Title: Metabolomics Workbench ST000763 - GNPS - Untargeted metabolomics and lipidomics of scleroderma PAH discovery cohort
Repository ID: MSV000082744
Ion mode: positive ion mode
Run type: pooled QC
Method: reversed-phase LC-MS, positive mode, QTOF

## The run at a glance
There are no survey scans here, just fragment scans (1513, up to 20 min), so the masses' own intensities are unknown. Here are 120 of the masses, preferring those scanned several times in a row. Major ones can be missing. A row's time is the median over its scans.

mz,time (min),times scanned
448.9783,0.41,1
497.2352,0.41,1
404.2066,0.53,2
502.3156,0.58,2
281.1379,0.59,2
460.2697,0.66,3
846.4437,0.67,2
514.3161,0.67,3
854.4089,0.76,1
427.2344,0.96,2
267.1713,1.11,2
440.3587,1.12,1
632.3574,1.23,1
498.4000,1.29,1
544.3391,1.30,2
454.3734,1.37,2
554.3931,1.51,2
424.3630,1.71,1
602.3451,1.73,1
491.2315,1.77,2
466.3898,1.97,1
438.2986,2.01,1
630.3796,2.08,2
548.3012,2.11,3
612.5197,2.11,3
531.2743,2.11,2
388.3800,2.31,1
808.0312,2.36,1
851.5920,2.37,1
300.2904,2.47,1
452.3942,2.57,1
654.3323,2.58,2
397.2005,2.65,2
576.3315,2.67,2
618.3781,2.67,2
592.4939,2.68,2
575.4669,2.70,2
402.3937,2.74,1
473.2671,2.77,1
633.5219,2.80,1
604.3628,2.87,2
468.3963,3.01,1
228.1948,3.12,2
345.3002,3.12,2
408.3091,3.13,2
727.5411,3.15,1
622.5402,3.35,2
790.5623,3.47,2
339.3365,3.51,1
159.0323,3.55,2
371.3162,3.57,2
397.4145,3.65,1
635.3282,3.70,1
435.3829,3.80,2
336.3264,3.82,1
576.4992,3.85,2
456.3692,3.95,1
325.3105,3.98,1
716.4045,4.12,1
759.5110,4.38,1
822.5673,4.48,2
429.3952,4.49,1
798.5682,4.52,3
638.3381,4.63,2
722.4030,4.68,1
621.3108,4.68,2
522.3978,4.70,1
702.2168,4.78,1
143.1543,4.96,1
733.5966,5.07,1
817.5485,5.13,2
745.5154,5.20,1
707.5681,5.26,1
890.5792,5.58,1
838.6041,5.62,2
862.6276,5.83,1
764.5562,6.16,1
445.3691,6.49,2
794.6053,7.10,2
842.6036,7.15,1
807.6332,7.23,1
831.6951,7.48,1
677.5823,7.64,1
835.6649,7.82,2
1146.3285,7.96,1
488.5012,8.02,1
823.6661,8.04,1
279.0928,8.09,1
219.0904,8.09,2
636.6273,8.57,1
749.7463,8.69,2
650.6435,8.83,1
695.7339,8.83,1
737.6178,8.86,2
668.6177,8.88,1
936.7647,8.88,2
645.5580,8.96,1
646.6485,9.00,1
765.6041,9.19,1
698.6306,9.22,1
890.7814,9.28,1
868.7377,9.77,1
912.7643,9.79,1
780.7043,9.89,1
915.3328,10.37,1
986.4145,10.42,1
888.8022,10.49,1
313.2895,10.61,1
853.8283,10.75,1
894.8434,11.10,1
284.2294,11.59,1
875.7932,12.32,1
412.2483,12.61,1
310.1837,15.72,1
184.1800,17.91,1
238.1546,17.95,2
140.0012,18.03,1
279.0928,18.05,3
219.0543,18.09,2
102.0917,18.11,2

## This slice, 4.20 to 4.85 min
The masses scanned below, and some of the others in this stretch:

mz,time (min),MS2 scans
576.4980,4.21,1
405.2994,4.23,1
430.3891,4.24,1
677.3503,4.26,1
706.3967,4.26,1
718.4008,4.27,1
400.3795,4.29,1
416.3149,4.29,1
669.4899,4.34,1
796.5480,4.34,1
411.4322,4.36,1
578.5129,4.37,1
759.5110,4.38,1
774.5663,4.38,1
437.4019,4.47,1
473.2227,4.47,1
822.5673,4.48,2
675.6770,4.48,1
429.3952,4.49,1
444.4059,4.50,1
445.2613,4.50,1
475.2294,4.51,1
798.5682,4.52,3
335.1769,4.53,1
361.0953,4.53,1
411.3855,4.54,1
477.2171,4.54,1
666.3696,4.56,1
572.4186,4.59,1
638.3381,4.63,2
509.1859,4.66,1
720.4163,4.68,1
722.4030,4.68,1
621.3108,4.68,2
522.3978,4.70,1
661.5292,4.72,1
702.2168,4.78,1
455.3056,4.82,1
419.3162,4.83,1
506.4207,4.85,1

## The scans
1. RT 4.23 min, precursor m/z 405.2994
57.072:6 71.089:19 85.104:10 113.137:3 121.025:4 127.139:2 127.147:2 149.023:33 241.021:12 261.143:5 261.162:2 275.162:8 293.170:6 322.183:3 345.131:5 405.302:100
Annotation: The ion is C25H41O4+. This scan alone may not settle the call.

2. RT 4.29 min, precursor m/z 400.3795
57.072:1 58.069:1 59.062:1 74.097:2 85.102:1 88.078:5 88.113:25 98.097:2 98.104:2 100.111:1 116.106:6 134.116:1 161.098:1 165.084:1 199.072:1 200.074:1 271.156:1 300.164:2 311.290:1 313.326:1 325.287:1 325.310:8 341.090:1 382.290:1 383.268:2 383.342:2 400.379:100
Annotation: The ion is C24H50NO3+.

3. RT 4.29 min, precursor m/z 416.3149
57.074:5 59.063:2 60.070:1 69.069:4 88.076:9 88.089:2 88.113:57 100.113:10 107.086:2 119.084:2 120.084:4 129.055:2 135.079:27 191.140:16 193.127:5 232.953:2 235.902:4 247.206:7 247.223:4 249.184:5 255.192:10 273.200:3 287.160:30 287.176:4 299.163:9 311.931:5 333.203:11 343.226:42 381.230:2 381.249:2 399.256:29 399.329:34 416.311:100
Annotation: Fragments with one fitting formula: 100.113 C6H14N+, 88.076 C4H10NO+.

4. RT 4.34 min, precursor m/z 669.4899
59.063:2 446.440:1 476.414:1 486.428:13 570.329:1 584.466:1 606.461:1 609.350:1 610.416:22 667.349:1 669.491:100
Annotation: Tentative composition C35H71N2NaO6P+. This scan alone may not settle the call.

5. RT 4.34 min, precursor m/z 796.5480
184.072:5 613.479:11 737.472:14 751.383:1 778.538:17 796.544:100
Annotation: A weak lead: PC 34:2;O, C42H80NO9P, [M+Na]+. This ion alone may not settle the call.
Peaks:
- 796.544 precursor
- 778.538 C42H78NNaO8P+ (H2O lost)
- 737.472 C39H71NaO9P+ (C3H9N lost)

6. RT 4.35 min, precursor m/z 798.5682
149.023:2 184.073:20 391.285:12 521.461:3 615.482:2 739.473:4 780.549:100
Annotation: Tentative composition C44H81NO9P+. This scan alone may not settle the call.

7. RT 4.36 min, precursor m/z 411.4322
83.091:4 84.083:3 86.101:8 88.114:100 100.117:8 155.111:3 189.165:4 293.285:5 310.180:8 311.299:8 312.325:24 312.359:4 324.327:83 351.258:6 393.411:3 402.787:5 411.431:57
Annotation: C26H55N2O+; most likely C26H55N2O as [M]+. No structure assigned.
Peaks:
- 411.431 precursor
- 324.327 C21H42NO+ (C5H13N lost)
- 312.325 C20H42NO+ (C6H13N lost)
- 189.165 C14H21+
Ranked candidates for C26H55N2O [M]+:
- 0.11 dimethyl-[3-(octadecanoylamino)propyl]-propylazanium, CCCCCCCCCCCCCCCCCC(=O)NCCC[N+](C)(C)CCC
- 0.09 diethyl-methyl-[3-(octadecanoylamino)propyl]azanium, CCCCCCCCCCCCCCCCCC(=O)NCCC[N+](C)(CC)CC
- 0.80 something else

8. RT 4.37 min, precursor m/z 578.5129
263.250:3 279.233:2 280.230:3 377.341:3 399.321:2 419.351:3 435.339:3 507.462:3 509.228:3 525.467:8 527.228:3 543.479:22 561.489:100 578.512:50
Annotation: C36H68NO4+; most likely C36H64O4 as [M+NH4]+. No structure assigned.
Peaks:
- 578.512 precursor
- 561.489 C36H65O4+ (NH3 lost)
- 543.479 C36H63O3+ (H2O + NH3 lost)
- 525.467 C36H61O2+ (2 H2O + NH3 lost)

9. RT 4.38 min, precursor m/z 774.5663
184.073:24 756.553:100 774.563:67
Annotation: Comes out with scan 5, and the two masses fit one molecule, C42H80NO9P, as [M+Na]+ there and [M+H]+ here. Likely the lipid PC 34:2;O (C42H80NO9P, [M+H]+).
Peaks:
- 774.563 precursor
- 756.553 C42H79NO8P+ (H2O lost)
- 184.073 C5H15NO4P+

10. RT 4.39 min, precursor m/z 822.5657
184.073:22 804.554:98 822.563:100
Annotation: Likely the lipid PC 38:6;O (C46H80NO9P, [M+H]+).
Peaks:
- 822.563 precursor
- 804.554 C46H79NO8P+ (H2O lost)
- 184.073 C5H15NO4P+

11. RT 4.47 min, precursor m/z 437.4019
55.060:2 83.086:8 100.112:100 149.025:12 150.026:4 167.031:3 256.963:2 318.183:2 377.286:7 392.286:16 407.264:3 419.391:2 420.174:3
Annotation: Fragments with one fitting formula: 100.112 C6H14N+, 83.086 C6H11+.

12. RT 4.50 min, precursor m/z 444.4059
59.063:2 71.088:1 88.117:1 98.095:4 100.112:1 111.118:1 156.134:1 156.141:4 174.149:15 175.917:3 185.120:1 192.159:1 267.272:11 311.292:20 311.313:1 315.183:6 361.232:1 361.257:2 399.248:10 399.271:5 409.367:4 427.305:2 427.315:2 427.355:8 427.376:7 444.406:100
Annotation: Tentative composition C26H54NO4+. This scan alone may not settle the call.

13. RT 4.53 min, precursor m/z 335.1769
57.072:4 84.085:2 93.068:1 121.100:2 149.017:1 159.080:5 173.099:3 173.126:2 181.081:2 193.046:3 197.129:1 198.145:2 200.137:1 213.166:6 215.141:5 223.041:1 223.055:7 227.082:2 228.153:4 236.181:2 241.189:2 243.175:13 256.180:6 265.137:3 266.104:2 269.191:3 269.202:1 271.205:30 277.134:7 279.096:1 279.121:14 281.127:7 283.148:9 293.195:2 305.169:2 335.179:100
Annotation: Tentative composition C19H28O3P+. May be an in-source fragment.

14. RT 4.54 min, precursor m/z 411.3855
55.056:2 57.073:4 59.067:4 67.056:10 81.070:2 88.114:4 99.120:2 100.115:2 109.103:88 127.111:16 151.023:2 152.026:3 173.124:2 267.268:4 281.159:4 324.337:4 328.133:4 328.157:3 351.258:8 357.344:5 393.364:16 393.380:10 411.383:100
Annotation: Tentative composition C26H51O3+. This scan alone may not settle the call.

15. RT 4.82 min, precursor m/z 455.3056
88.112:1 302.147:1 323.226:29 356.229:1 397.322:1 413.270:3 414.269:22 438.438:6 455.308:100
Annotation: Tentative formulas, best first: C31H39N2O+, score 0.35.

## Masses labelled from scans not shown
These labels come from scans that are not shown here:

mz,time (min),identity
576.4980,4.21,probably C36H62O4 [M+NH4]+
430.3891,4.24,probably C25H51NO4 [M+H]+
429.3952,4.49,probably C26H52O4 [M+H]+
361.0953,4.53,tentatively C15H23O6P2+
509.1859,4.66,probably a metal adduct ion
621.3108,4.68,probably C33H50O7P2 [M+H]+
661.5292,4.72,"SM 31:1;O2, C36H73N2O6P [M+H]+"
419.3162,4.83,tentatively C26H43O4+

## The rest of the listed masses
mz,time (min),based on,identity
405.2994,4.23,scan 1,probably C25H41O4+
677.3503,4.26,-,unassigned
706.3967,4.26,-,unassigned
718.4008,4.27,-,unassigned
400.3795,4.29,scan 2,probably C24H50NO3+
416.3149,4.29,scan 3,unassigned
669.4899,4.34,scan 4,tentatively C35H71N2NaO6P+
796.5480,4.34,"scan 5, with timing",probably [M+Na]+ of the molecule that gives 774.5663 (likely PC 34:2;O)
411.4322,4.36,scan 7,probably C26H55N2O [M]+
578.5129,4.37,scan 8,probably C36H64O4 [M+NH4]+
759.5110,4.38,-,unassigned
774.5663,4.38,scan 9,"likely PC 34:2;O, C42H80NO9P [M+H]+"
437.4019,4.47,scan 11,unassigned
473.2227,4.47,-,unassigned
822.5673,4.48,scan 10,"likely PC 38:6;O, C46H80NO9P [M+H]+"
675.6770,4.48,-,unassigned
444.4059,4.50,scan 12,tentatively C26H54NO4+
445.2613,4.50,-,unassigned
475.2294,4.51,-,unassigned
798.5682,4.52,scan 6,tentatively C44H81NO9P+
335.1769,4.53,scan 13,tentatively C19H28O3P+
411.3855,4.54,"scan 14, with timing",probably [M+H-H2O]+ of the molecule that gives 429.3952 (C26H52O4)
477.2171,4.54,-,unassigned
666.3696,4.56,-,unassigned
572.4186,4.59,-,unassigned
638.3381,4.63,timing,probably [M+NH4]+ of the molecule that gives 621.3108 (C33H50O7P2)
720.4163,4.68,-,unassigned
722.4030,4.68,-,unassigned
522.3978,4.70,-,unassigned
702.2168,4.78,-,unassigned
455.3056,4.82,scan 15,unassigned
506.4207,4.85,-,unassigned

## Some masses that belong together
- At 4.38 min, 2 masses probably come from one molecule, likely PC 34:2;O (C42H80NO9P): 774.5663 [M+H]+ and 796.5480 [M+Na]+.
- At 4.49 min, 2 masses probably come from one molecule, C26H52O4: 429.3952 [M+H]+ and 411.3855 [M+H-H2O]+.
- At 4.68 min, 2 masses probably come from one molecule, C33H50O7P2: 621.3108 [M+H]+ and 638.3381 [M+NH4]+.